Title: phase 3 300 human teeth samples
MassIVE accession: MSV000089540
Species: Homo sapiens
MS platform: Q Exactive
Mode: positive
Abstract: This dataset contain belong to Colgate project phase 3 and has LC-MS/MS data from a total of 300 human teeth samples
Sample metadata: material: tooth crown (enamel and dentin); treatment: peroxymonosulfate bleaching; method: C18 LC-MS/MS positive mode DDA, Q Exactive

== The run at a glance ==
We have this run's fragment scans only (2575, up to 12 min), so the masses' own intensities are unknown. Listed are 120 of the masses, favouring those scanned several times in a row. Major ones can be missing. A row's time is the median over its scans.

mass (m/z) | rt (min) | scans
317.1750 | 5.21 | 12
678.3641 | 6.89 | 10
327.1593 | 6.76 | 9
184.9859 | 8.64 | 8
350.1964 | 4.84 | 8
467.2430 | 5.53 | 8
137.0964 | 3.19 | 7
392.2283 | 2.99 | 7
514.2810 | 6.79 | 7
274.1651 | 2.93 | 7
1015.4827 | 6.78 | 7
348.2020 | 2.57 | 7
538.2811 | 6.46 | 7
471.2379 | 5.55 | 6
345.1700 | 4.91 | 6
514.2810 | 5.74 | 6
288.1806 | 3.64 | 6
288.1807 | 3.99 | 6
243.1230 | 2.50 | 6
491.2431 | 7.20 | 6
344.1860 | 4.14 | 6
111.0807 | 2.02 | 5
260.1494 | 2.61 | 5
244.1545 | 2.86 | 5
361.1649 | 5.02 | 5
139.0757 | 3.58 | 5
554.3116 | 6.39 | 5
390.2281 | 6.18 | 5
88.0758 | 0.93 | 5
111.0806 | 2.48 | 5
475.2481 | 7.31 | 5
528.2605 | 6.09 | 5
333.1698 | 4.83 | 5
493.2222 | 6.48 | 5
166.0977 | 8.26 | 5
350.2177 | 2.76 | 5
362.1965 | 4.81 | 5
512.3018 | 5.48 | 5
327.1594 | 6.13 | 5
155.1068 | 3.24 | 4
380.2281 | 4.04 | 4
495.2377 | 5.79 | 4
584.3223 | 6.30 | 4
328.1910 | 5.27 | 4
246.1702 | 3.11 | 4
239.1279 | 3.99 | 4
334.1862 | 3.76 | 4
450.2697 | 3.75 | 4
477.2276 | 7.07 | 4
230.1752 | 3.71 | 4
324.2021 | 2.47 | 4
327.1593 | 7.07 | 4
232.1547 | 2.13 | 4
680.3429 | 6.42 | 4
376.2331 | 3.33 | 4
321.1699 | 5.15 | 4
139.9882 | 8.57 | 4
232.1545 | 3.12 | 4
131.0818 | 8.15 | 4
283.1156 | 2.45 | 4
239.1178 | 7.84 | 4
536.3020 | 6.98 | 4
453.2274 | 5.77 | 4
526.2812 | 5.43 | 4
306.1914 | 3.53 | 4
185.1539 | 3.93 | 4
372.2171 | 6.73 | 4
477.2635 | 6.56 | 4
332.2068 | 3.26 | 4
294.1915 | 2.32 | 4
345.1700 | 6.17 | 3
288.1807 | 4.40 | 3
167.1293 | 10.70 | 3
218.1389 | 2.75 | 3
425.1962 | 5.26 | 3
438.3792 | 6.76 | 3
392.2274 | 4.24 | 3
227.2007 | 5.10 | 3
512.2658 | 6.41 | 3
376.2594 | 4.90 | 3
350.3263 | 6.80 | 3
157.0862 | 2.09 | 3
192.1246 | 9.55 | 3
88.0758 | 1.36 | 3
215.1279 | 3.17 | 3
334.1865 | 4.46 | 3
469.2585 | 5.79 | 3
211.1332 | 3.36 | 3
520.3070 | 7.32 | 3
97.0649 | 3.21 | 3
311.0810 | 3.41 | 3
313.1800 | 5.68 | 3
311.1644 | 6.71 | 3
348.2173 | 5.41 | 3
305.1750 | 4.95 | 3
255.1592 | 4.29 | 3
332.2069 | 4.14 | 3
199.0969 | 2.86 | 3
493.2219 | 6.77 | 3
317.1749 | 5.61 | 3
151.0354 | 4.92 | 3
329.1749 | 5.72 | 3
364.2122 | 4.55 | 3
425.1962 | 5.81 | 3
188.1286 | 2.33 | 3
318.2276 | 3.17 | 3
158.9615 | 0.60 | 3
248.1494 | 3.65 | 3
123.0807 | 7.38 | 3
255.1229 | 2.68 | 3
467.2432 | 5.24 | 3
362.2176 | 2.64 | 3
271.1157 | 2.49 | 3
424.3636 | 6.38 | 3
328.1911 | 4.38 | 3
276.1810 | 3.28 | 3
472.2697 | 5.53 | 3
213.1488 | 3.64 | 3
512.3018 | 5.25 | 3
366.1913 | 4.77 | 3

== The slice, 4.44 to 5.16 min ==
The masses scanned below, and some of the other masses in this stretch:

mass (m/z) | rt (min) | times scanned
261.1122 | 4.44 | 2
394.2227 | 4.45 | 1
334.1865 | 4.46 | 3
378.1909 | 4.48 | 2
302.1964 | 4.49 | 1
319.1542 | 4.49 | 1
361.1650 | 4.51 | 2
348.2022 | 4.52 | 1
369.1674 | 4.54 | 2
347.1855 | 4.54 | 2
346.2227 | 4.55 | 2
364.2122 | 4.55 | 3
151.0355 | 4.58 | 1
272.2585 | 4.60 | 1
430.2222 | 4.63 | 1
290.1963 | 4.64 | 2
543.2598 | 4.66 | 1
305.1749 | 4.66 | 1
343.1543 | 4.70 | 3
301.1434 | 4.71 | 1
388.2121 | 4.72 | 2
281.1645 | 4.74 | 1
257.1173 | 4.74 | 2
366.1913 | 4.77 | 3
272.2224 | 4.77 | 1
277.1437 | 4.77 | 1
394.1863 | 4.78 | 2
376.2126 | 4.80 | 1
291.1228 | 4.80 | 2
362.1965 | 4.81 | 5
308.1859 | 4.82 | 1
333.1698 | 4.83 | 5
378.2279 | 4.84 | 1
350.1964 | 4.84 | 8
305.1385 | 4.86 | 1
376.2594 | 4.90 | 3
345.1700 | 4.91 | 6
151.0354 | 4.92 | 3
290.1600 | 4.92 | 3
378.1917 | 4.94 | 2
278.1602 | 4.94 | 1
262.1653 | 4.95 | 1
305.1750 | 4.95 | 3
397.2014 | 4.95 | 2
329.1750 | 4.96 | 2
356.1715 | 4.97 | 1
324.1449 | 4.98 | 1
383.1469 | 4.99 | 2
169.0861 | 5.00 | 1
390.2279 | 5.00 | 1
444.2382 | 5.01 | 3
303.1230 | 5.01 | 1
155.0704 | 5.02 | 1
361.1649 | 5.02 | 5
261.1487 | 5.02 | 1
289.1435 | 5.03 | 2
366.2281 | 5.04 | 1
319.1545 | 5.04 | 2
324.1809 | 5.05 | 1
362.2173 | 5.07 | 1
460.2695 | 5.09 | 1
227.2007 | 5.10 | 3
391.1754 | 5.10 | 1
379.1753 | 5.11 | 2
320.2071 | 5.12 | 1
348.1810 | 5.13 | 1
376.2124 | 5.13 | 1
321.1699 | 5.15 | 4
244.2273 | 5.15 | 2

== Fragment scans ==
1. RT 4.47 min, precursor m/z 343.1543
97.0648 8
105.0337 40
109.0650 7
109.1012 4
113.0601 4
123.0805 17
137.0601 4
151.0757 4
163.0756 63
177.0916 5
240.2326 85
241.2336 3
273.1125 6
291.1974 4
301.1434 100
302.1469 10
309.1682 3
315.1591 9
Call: Best ion formula, uncertain: C20H23O5+. Confidence 0.63.
Peak formulas, by exact mass:
  m/z 315.1591 C19H23O4+ (loss of CO)
  m/z 301.1434 C18H21O4+ (loss of C2H2O)
  m/z 273.1125 C16H17O4+ (loss of C4H6O)
  m/z 177.0916 C11H13O2+
  m/z 163.0756 C10H11O2+
  m/z 151.0757 C9H11O2+
  m/z 113.0601 C6H9O2+
  m/z 109.0650 C7H9O+
  m/z 105.0337 C7H5O+
  m/z 97.0648 C6H9O+

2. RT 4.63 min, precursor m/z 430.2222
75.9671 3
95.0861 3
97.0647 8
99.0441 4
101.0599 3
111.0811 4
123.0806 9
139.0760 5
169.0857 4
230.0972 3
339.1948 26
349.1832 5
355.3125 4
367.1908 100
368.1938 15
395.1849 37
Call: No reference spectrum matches. Ranked ion formulas (unconfirmed): C24H32NO6+, score 0.70. Assuming C24H32NO6+: fragments: 395.1849 C24H27O5+, 367.1908 C23H27O4+, 339.1948 C22H27O3+, 169.0857 C9H13O3+, 139.0760 C8H11O2+, 111.0811 C7H11O+, 97.0647 C6H9O+. Precursor loses H2O + NH3 to 395.1849.

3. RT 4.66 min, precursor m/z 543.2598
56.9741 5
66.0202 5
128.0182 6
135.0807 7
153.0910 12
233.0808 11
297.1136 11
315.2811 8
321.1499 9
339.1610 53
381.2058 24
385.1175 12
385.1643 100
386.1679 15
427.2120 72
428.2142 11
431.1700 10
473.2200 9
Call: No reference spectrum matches. Formula: undetermined. Precursor loses C6H10O5 to 381.2058. Small ions: 135.0807 C9H11O+.

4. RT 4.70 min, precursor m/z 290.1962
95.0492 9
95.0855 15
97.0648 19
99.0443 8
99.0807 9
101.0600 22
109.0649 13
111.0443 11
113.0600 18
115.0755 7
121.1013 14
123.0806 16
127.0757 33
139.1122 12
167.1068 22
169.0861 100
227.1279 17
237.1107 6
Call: C14H28NO5+; most likely C14H24O5 as [M+NH4]+. No structure assigned. Confidence 0.90.
Peak formulas, by exact mass:
  m/z 227.1279 C12H19O4+
  m/z 139.1122 C9H15O+
  m/z 127.0757 C7H11O2+
  m/z 121.1013 C9H13+
  m/z 115.0755 C6H11O2+
  m/z 113.0600 C6H9O2+
  m/z 111.0443 C6H7O2+
  m/z 109.0649 C7H9O+
  m/z 101.0600 C5H9O2+
  m/z 99.0807 C6H11O+
  m/z 99.0443 C5H7O2+
  m/z 97.0648 C6H9O+
  m/z 95.0855 C7H11+
  m/z 95.0492 C6H7O+

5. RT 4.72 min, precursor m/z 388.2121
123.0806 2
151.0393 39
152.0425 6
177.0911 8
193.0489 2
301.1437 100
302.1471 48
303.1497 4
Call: Best ion formula, uncertain: C22H30NO5+. Confidence 0.80.
Peak formulas, by exact mass:
  m/z 301.1437 C18H21O4+ (loss of C4H9NO)
  m/z 177.0911 C11H13O2+
  m/z 151.0393 C8H7O3+

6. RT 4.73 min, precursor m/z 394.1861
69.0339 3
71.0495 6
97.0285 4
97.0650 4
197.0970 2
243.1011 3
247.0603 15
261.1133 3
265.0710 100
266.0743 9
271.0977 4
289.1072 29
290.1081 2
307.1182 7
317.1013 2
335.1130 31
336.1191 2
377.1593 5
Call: Best ion formula, uncertain: C20H28NO7+. Confidence 0.69.
Peak formulas, by exact mass:
  m/z 377.1593 C20H25O7+ (loss of NH3)
  m/z 335.1130 C17H19O7+ (loss of C3H9N)
  m/z 307.1182 C16H19O6+ (loss of C4H9NO)
  m/z 289.1072 C16H17O5+
  m/z 265.0710 C13H13O6+
  m/z 247.0603 C13H11O5+
  m/z 97.0650 C6H9O+
  m/z 71.0495 C4H7O+

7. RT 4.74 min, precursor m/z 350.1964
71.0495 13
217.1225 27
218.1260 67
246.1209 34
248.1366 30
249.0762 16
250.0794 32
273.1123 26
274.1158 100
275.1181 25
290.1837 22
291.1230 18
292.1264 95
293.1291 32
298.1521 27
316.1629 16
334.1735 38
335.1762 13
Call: Best ion formula, uncertain: C19H28NO5+. Much of the strong signal is not assigned to this ion.

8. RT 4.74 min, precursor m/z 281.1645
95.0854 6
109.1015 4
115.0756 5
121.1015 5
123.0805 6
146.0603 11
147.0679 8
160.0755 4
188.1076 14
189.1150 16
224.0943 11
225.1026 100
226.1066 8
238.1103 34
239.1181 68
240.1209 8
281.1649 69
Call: Best ion formula, uncertain: C18H21N2O+. Confidence 0.73.
Peak formulas, by exact mass:
  m/z 281.1649 C18H21N2O+ precursor
  m/z 239.1181 C15H15N2O+ (loss of C3H6)
  m/z 238.1103 C15H14N2O+•
  m/z 225.1026 C14H13N2O+ (loss of C4H8)
  m/z 224.0943 C14H12N2O+•
  m/z 189.1150 C12H15NO+•
  m/z 188.1076 C12H14NO+ (loss of C6H7N)
  m/z 160.0755 C10H10NO+
  m/z 146.0603 C9H8NO+
  m/z 121.1015 C9H13+
  m/z 109.1015 C8H13+
  m/z 95.0854 C7H11+

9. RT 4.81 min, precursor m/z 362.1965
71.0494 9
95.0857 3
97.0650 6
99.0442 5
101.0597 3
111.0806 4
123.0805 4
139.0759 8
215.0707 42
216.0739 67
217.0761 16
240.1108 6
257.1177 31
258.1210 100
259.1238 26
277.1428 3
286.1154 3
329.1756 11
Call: The ion is C20H28NO5+. This scan alone may not settle the call. Much of the strong signal is not assigned to this ion.

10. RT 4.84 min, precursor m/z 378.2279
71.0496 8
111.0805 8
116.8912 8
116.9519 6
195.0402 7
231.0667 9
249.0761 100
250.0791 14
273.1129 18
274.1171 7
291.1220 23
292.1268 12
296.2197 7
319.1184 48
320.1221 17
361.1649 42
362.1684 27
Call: The ion is C21H32NO5+. This scan alone may not settle the call. Much of the strong signal is not assigned to this ion.

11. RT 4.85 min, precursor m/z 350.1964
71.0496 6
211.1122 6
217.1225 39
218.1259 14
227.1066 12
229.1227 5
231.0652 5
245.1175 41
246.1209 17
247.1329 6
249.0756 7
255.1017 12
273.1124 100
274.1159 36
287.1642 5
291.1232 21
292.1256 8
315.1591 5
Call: The ion is C19H28NO5+. Confidence 0.97.
Peak formulas, by exact mass:
  m/z 315.1591 C19H23O4+ (loss of H2O + NH3)
  m/z 291.1232 C16H19O5+ (loss of C3H9N)
  m/z 287.1642 C18H23O3+ (loss of CH5NO2)
  m/z 273.1124 C16H17O4+
  m/z 255.1017 C16H15O3+
  m/z 249.0756 C13H13O5+
  m/z 247.1329 C15H19O3+
  m/z 245.1175 C15H17O3+
  m/z 229.1227 C15H17O2+
  m/z 217.1225 C14H17O2+
  m/z 71.0496 C4H7O+

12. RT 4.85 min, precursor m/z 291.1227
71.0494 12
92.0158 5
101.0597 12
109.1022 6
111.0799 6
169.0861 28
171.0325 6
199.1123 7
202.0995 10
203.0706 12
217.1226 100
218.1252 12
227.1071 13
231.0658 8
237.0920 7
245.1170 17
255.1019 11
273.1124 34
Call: The ion is C16H19O5+. Confidence 1.00.
Peak formulas, by exact mass:
  m/z 273.1124 C16H17O4+ (loss of H2O)
  m/z 255.1019 C16H15O3+ (loss of 2 H2O)
  m/z 245.1170 C15H17O3+ (loss of CH2O2)
  m/z 237.0920 C16H13O2+ (loss of 3 H2O)
  m/z 231.0658 C13H11O4+ (loss of C3H8O)
  m/z 227.1071 C15H15O2+ (loss of CH2O2 + H2O)
  m/z 217.1226 C14H17O2+ (loss of C2H2O3)
  m/z 203.0706 C12H11O3+ (loss of C4H8O2)
  m/z 199.1123 C14H15O+ (loss of C2H4O4)
  m/z 169.0861 C9H13O3+
  m/z 111.0799 C7H11O+
  m/z 109.1022 C8H13+
  m/z 101.0597 C5H9O2+
  m/z 71.0494 C4H7O+

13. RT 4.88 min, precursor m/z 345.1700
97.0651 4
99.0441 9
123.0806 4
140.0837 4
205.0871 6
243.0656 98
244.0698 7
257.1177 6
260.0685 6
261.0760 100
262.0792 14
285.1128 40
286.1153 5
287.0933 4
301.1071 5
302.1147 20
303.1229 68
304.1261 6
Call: The ion is C20H25O5+. Confidence 1.00.
Peak formulas, by exact mass:
  m/z 303.1229 C17H19O5+ (loss of C3H6)
  m/z 302.1147 C17H18O5+•
  m/z 301.1071 C17H17O5+ (loss of C3H8)
  m/z 285.1128 C17H17O4+ (loss of C3H8O)
  m/z 261.0760 C14H13O5+ (loss of C6H12)
  m/z 257.1177 C16H17O3+ (loss of C4H8O2)
  m/z 243.0656 C14H11O4+
  m/z 205.0871 C12H13O3+
  m/z 99.0441 C5H7O2+

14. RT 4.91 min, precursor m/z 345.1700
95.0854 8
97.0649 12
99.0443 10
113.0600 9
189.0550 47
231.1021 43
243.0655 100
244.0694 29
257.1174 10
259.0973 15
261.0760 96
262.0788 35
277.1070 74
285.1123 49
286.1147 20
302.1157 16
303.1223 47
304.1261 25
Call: C20H25O5+; most likely C20H24O5 as [M+H]+. No structure assigned. Confidence 0.95.
Peak formulas, by exact mass:
  m/z 303.1223 C17H19O5+ (loss of C3H6)
  m/z 302.1157 C17H18O5+•
  m/z 285.1123 C17H17O4+ (loss of C3H8O)
  m/z 277.1070 C15H17O5+ (loss of C5H8)
  m/z 261.0760 C14H13O5+ (loss of C6H12)
  m/z 259.0973 C15H15O4+ (loss of C5H10O)
  m/z 257.1174 C16H17O3+ (loss of C4H8O2)
  m/z 243.0655 C14H11O4+
  m/z 231.1021 C14H15O3+
  m/z 189.0550 C11H9O3+
  m/z 113.0600 C6H9O2+
  m/z 99.0443 C5H7O2+
  m/z 97.0649 C6H9O+
  m/z 95.0854 C7H11+

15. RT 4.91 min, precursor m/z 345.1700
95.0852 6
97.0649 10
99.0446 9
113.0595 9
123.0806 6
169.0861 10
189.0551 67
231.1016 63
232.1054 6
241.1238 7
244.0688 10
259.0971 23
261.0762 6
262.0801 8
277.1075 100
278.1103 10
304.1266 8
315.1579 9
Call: C20H25O5+; most likely C20H24O5 as [M+H]+. No structure assigned. Confidence 0.97. Likely class: Coumarins and derivatives.
Peak formulas, by exact mass:
  m/z 277.1075 C15H17O5+ (loss of C5H8)
  m/z 261.0762 C14H13O5+ (loss of C6H12)
  m/z 259.0971 C15H15O4+ (loss of C5H10O)
  m/z 241.1238 C16H17O2+
  m/z 231.1016 C14H15O3+
  m/z 189.0551 C11H9O3+
  m/z 169.0861 C9H13O3+
  m/z 113.0595 C6H9O2+
  m/z 99.0446 C5H7O2+
  m/z 97.0649 C6H9O+
  m/z 95.0852 C7H11+

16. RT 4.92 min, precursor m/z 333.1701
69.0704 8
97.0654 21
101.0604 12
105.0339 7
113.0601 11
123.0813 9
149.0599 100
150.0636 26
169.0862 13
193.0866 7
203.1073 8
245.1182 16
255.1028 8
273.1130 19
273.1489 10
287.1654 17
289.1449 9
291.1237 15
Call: The ion is C19H25O5+. Confidence 1.00.
Peak formulas, by exact mass:
  m/z 291.1237 C16H19O5+ (loss of C3H6)
  m/z 289.1449 C17H21O4+ (loss of C2H4O)
  m/z 287.1654 C18H23O3+ (loss of CH2O2)
  m/z 273.1489 C17H21O3+ (loss of C2H4O2)
  m/z 273.1130 C16H17O4+ (loss of C3H8O)
  m/z 255.1028 C16H15O3+
  m/z 245.1182 C15H17O3+ (loss of C4H8O2)
  m/z 203.1073 C13H15O2+
  m/z 193.0866 C11H13O3+
  m/z 169.0862 C9H13O3+
  m/z 149.0599 C9H9O2+
  m/z 113.0601 C6H9O2+
  m/z 105.0339 C7H5O+
  m/z 101.0604 C5H9O2+
  m/z 97.0654 C6H9O+
  m/z 69.0704 C5H9+

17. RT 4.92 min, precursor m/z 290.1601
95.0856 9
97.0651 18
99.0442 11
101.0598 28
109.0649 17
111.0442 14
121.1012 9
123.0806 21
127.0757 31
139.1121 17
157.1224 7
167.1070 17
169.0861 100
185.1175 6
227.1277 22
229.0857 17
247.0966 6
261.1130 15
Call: The ion is C13H24NO6+. Confidence 0.99.
Peak formulas, by exact mass:
  m/z 227.1277 C12H19O4+ (loss of CH5NO2)
  m/z 185.1175 C10H17O3+
  m/z 169.0861 C9H13O3+
  m/z 167.1070 C10H15O2+
  m/z 157.1224 C9H17O2+
  m/z 139.1121 C9H15O+
  m/z 127.0757 C7H11O2+
  m/z 121.1012 C9H13+
  m/z 111.0442 C6H7O2+
  m/z 109.0649 C7H9O+
  m/z 101.0598 C5H9O2+
  m/z 99.0442 C5H7O2+
  m/z 97.0651 C6H9O+
  m/z 95.0856 C7H11+

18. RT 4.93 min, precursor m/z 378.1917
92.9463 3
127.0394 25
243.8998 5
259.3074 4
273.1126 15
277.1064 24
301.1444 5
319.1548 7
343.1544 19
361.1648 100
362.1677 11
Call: C20H28NO6+; most likely C20H24O6 as [M+NH4]+. No structure assigned. Confidence 0.97.
Peak formulas, by exact mass:
  m/z 361.1648 C20H25O6+ (loss of NH3)
  m/z 343.1544 C20H23O5+ (loss of H2O + NH3)
  m/z 319.1548 C18H23O5+ (loss of C2H5NO)
  m/z 301.1444 C18H21O4+ (loss of C2H7NO2)
  m/z 273.1126 C16H17O4+
  m/z 127.0394 C6H7O3+

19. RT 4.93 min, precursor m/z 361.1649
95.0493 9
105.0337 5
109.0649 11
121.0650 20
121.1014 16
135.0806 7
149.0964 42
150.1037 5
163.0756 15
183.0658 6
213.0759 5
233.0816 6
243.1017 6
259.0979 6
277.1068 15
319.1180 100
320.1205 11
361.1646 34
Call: Comes out with scan 18, and together they fit one molecule, C20H24O6, as [M+NH4]+ there and [M+H]+ here. So this ion is probably C20H25O6+.
Peak formulas, by exact mass:
  m/z 361.1646 C20H25O6+ precursor
  m/z 319.1180 C17H19O6+ (loss of C3H6)
  m/z 277.1068 C15H17O5+ (loss of C5H8O)
  m/z 259.0979 C15H15O4+
  m/z 243.1017 C15H15O3+
  m/z 233.0816 C13H13O4+
  m/z 213.0759 C10H13O5+
  m/z 183.0658 C9H11O4+
  m/z 163.0756 C10H11O2+
  m/z 149.0964 C10H13O+
  m/z 135.0806 C9H11O+
  m/z 121.1014 C9H13+
  m/z 121.0650 C8H9O+
  m/z 109.0649 C7H9O+
  m/z 105.0337 C7H5O+
  m/z 95.0493 C6H7O+

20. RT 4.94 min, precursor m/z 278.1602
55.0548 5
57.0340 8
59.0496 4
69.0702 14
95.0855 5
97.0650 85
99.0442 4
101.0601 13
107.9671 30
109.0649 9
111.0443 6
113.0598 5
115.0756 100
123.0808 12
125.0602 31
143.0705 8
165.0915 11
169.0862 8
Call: C12H24NO6+; most likely C12H20O6 as [M+NH4]+. No structure assigned. Confidence 0.91.
Peak formulas, by exact mass:
  m/z 169.0862 C9H13O3+
  m/z 165.0915 C10H13O2+
  m/z 143.0705 C7H11O3+
  m/z 125.0602 C7H9O2+
  m/z 115.0756 C6H11O2+
  m/z 113.0598 C6H9O2+
  m/z 111.0443 C6H7O2+
  m/z 109.0649 C7H9O+
  m/z 101.0601 C5H9O2+
  m/z 99.0442 C5H7O2+
  m/z 97.0650 C6H9O+
  m/z 95.0855 C7H11+
  m/z 69.0702 C5H9+
  m/z 59.0496 C3H7O+
  m/z 57.0340 C3H5O+
  m/z 55.0548 C4H7+

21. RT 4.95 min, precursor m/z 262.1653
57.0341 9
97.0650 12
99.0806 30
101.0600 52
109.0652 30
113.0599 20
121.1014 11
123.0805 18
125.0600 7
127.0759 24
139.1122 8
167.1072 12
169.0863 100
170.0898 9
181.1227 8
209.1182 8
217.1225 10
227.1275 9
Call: C12H24NO5+; most likely C12H20O5 as [M+NH4]+. No structure assigned. Confidence 0.96.
Peak formulas, by exact mass:
  m/z 227.1275 C12H19O4+ (loss of H2O + NH3)
  m/z 209.1182 C12H17O3+ (loss of 2 H2O + NH3)
  m/z 181.1227 C11H17O2+
  m/z 169.0863 C9H13O3+
  m/z 167.1072 C10H15O2+
  m/z 139.1122 C9H15O+
  m/z 127.0759 C7H11O2+
  m/z 125.0600 C7H9O2+
  m/z 121.1014 C9H13+
  m/z 113.0599 C6H9O2+
  m/z 109.0652 C7H9O+
  m/z 101.0600 C5H9O2+
  m/z 99.0806 C6H11O+
  m/z 97.0650 C6H9O+
  m/z 57.0341 C3H5O+

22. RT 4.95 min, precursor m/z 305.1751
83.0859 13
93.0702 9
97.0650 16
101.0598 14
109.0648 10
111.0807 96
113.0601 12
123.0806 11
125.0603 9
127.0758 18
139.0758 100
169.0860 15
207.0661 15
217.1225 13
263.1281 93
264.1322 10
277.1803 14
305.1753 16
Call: Best ion formula, uncertain: C18H25O4+. Confidence 0.88.
Peak formulas, by exact mass:
  m/z 305.1753 C18H25O4+ precursor
  m/z 277.1803 C17H25O3+ (loss of CO)
  m/z 263.1281 C15H19O4+ (loss of C3H6)
  m/z 217.1225 C14H17O2+ (loss of C4H8O2)
  m/z 207.0661 C11H11O4+ (loss of C7H14)
  m/z 169.0860 C9H13O3+
  m/z 139.0758 C8H11O2+
  m/z 127.0758 C7H11O2+
  m/z 125.0603 C7H9O2+
  m/z 113.0601 C6H9O2+
  m/z 111.0807 C7H11O+
  m/z 109.0648 C7H9O+
  m/z 101.0598 C5H9O2+
  m/z 97.0650 C6H9O+
  m/z 93.0702 C7H9+
  m/z 83.0859 C6H11+

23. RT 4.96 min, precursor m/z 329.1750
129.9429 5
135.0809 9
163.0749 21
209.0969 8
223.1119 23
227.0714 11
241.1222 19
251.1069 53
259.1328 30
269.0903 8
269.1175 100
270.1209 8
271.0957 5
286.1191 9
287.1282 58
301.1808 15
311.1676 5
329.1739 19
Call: The ion is C20H25O4+. Confidence 1.00.
Peak formulas, by exact mass:
  m/z 329.1739 C20H25O4+ precursor
  m/z 301.1808 C19H25O3+ (loss of CO)
  m/z 287.1282 C17H19O4+ (loss of C3H6)
  m/z 269.1175 C17H17O3+ (loss of C3H8O)
  m/z 259.1328 C16H19O3+ (loss of C4H6O)
  m/z 251.1069 C17H15O2+
  m/z 241.1222 C16H17O2+ (loss of C4H8O2)
  m/z 227.0714 C14H11O3+
  m/z 223.1119 C16H15O+
  m/z 209.0969 C15H13O+
  m/z 163.0749 C10H11O2+
  m/z 135.0809 C9H11O+

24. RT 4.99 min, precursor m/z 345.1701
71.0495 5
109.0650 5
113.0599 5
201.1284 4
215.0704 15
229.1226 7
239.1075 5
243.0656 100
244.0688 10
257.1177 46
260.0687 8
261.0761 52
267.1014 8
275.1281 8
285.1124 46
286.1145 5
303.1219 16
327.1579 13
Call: The ion is C20H25O5+. Confidence 1.00.
Peak formulas, by exact mass:
  m/z 285.1124 C17H17O4+ (loss of C3H8O)
  m/z 275.1281 C16H19O4+ (loss of C4H6O)
  m/z 267.1014 C17H15O3+
  m/z 261.0761 C14H13O5+ (loss of C6H12)
  m/z 257.1177 C16H17O3+ (loss of C4H8O2)
  m/z 243.0656 C14H11O4+
  m/z 239.1075 C16H15O2+
  m/z 229.1226 C15H17O2+
  m/z 215.0704 C13H11O3+
  m/z 201.1284 C14H17O+
  m/z 113.0599 C6H9O2+
  m/z 109.0650 C7H9O+
  m/z 71.0495 C4H7O+

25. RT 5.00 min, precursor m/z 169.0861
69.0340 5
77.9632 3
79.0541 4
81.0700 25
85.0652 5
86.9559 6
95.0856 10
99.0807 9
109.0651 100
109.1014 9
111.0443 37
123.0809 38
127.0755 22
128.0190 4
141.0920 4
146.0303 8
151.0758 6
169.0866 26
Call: The ion is C9H13O3+. Confidence 1.00.
Peak formulas, by exact mass:
  m/z 169.0866 C9H13O3+ precursor
  m/z 151.0758 C9H11O2+ (loss of H2O)
  m/z 141.0920 C8H13O2+ (loss of CO)
  m/z 127.0755 C7H11O2+ (loss of C2H2O)
  m/z 111.0443 C6H7O2+ (loss of C3H6O)
  m/z 109.0651 C7H9O+ (loss of C2H4O2)
  m/z 99.0807 C6H11O+ (loss of C3H2O2)
  m/z 95.0856 C7H11+ (loss of C2H2O3)
  m/z 85.0652 C5H9O+ (loss of C4H4O2)
  m/z 81.0700 C6H9+ (loss of C3H4O3)
  m/z 69.0340 C4H5O+

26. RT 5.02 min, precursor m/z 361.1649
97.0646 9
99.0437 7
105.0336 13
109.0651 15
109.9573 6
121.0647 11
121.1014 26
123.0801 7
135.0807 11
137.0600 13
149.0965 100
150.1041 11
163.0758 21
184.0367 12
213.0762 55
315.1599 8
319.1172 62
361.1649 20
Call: Comes out with scan 18, and together they fit one molecule, C20H24O6, as [M+NH4]+ there and [M+H]+ here. So this ion is probably C20H25O6+.
Peak formulas, by exact mass:
  m/z 361.1649 C20H25O6+ precursor
  m/z 319.1172 C17H19O6+ (loss of C3H6)
  m/z 315.1599 C19H23O4+ (loss of CH2O2)
  m/z 213.0762 C10H13O5+
  m/z 184.0367 C8H8O5+•
  m/z 163.0758 C10H11O2+
  m/z 150.1041 C10H14O+•
  m/z 149.0965 C10H13O+
  m/z 137.0600 C8H9O2+
  m/z 135.0807 C9H11O+
  m/z 121.1014 C9H13+
  m/z 121.0647 C8H9O+
  m/z 109.0651 C7H9O+
  m/z 105.0336 C7H5O+
  m/z 99.0437 C5H7O2+
  m/z 97.0646 C6H9O+

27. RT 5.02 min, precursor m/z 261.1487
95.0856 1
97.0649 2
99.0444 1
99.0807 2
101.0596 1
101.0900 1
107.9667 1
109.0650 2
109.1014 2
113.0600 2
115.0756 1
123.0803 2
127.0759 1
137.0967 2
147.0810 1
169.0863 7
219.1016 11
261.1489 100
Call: The ion is C16H21O3+. Confidence 1.00.
Peak formulas, by exact mass:
  m/z 261.1489 C16H21O3+ precursor
  m/z 219.1016 C13H15O3+ (loss of C3H6)
  m/z 169.0863 C9H13O3+ (loss of C7H8)
  m/z 147.0810 C10H11O+
  m/z 137.0967 C9H13O+
  m/z 127.0759 C7H11O2+
  m/z 115.0756 C6H11O2+
  m/z 113.0600 C6H9O2+
  m/z 109.1014 C8H13+
  m/z 109.0650 C7H9O+
  m/z 101.0596 C5H9O2+
  m/z 99.0807 C6H11O+
  m/z 99.0444 C5H7O2+
  m/z 97.0649 C6H9O+
  m/z 95.0856 C7H11+

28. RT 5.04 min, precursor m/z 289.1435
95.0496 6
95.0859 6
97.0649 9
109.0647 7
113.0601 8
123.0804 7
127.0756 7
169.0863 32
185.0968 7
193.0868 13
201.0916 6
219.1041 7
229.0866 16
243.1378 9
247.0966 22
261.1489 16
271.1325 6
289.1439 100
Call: The ion is C17H21O4+. Confidence 1.00.
Peak formulas, by exact mass:
  m/z 289.1439 C17H21O4+ precursor
  m/z 271.1325 C17H19O3+ (loss of H2O)
  m/z 261.1489 C16H21O3+ (loss of CO)
  m/z 247.0966 C14H15O4+ (loss of C3H6)
  m/z 243.1378 C16H19O2+ (loss of CH2O2)
  m/z 229.0866 C14H13O3+ (loss of C3H8O)
  m/z 201.0916 C13H13O2+ (loss of C4H8O2)
  m/z 193.0868 C11H13O3+ (loss of C6H8O)
  m/z 185.0968 C13H13O+
  m/z 169.0863 C9H13O3+
  m/z 127.0756 C7H11O2+
  m/z 113.0601 C6H9O2+
  m/z 109.0647 C7H9O+
  m/z 97.0649 C6H9O+
  m/z 95.0859 C7H11+
  m/z 95.0496 C6H7O+

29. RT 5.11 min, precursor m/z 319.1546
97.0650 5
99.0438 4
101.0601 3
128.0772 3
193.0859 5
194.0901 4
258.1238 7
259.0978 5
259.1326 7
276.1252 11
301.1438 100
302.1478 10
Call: Best ion formula, uncertain: C18H23O5+. Confidence 0.70.
Peak formulas, by exact mass:
  m/z 301.1438 C18H21O4+ (loss of H2O)
  m/z 259.1326 C16H19O3+ (loss of C2H4O2)
  m/z 259.0978 C15H15O4+ (loss of C3H8O)
  m/z 193.0859 C11H13O3+
  m/z 99.0438 C5H7O2+
  m/z 97.0650 C6H9O+

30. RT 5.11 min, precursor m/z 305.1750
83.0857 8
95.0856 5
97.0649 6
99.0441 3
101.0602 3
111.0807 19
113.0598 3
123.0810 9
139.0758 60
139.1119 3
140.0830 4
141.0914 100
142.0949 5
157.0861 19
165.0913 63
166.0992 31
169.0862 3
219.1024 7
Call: Best ion formula, uncertain: C18H25O4+. Confidence 0.85.
Peak formulas, by exact mass:
  m/z 219.1024 C13H15O3+ (loss of C5H10O)
  m/z 166.0992 C10H14O2+•
  m/z 165.0913 C10H13O2+
  m/z 157.0861 C8H13O3+
  m/z 141.0914 C8H13O2+
  m/z 139.0758 C8H11O2+
  m/z 111.0807 C7H11O+
  m/z 97.0649 C6H9O+
  m/z 95.0856 C7H11+
  m/z 83.0857 C6H11+

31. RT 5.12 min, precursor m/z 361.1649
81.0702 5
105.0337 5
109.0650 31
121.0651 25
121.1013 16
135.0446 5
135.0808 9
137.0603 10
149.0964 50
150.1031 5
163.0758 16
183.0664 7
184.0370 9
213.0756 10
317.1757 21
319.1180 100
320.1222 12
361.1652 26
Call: Elutes with scan 18, and together they fit one molecule, C20H24O6, as [M+NH4]+ there and [M+H]+ here. That would make the ion C20H25O6+.
Peak formulas, by exact mass:
  m/z 361.1652 C20H25O6+ precursor
  m/z 319.1180 C17H19O6+ (loss of C3H6)
  m/z 317.1757 C19H25O4+ (loss of CO2)
  m/z 213.0756 C10H13O5+
  m/z 183.0664 C9H11O4+
  m/z 163.0758 C10H11O2+
  m/z 149.0964 C10H13O+
  m/z 137.0603 C8H9O2+
  m/z 135.0808 C9H11O+
  m/z 135.0446 C8H7O2+
  m/z 121.1013 C9H13+
  m/z 121.0651 C8H9O+
  m/z 109.0650 C7H9O+
  m/z 105.0337 C7H5O+
  m/z 81.0702 C6H9+

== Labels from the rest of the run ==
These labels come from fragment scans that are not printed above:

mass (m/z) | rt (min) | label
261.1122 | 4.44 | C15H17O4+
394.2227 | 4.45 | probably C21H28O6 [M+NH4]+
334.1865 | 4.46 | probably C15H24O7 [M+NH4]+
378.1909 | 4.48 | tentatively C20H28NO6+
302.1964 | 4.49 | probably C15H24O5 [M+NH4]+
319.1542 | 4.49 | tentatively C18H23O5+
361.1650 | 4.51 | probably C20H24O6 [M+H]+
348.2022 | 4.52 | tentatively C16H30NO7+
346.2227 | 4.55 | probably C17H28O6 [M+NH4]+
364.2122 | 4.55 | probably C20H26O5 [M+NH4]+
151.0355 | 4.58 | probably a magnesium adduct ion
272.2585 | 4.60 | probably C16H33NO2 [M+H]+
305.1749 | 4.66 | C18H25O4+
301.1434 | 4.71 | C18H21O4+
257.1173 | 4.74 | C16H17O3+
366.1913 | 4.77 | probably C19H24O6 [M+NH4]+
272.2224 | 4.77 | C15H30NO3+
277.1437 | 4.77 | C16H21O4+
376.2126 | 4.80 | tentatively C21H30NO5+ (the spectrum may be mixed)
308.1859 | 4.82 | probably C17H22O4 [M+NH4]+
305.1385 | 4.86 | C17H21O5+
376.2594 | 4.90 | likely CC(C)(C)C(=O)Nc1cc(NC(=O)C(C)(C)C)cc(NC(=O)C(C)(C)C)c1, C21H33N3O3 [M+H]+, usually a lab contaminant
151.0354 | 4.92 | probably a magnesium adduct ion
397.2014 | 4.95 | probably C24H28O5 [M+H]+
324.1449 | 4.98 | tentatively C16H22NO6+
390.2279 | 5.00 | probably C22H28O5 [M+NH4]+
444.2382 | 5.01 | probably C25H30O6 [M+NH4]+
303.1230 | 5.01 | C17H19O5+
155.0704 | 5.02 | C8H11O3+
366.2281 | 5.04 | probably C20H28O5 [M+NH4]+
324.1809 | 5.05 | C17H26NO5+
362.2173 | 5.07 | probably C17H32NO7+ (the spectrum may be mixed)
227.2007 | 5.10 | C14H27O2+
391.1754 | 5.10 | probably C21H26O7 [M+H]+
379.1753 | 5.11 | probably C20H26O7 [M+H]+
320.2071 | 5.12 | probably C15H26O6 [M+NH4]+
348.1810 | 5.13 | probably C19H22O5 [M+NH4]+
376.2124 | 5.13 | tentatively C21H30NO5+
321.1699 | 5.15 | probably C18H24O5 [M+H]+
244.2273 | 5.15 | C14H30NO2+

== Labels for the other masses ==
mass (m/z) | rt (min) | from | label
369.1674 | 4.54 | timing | probably [M+Na]+ of the molecule that gives 364.2122 (C20H26O5)
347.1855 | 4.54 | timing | probably [M+H]+ of the molecule that gives 364.2122 (C20H26O5)
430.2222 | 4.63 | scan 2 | unassigned
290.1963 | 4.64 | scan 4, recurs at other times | probably C14H24O5 [M+NH4]+ (perhaps background, or a peak's tail)
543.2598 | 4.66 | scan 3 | unassigned
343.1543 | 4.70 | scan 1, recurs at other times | tentatively C20H23O5+ (perhaps background, or a peak's tail)
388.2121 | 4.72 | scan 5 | tentatively C22H30NO5+
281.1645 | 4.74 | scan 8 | tentatively C18H21N2O+
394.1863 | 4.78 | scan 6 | tentatively C20H28NO7+
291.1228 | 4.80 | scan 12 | C16H19O5+
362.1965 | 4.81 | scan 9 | probably C20H28NO5+ (the spectrum may be mixed)
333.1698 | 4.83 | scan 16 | C19H25O5+
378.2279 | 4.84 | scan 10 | probably C21H32NO5+ (the spectrum may be mixed)
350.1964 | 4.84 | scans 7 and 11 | tentatively C19H28NO5+ (the spectrum may be mixed)
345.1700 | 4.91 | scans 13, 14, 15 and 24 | probably C20H24O5 [M+H]+
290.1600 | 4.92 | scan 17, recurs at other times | C13H24NO6+ (perhaps background, or a peak's tail)
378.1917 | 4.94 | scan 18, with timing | probably [M+NH4]+ of the molecule that gives 361.1649 (C20H24O6)
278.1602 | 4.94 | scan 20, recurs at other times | probably C12H20O6 [M+NH4]+ (perhaps background, or a peak's tail)
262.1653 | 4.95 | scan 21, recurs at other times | probably C12H20O5 [M+NH4]+ (perhaps background, or a peak's tail)
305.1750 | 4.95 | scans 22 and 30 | tentatively C18H25O4+
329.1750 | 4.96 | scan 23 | C20H25O4+
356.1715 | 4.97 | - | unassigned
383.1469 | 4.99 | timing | probably [M+Na]+ of the molecule that gives 361.1649 (C20H24O6)
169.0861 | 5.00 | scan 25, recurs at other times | C9H13O3+ (perhaps background, or a peak's tail)
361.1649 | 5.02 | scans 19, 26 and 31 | probably C20H24O6 [M+H]+
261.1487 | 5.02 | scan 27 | C16H21O3+
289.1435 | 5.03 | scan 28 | C17H21O4+
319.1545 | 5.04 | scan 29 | tentatively C18H23O5+
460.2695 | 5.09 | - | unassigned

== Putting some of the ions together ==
- At 4.55 min, 3 masses probably come from one molecule, C20H26O5: 364.2122 [M+NH4]+, 347.1855 [M+H]+ and 369.1674 [M+Na]+.
- At 5.02 min, 3 masses probably come from one molecule, C20H24O6: 361.1649 [M+H]+, 383.1469 [M+Na]+ and 378.1917 [M+NH4]+.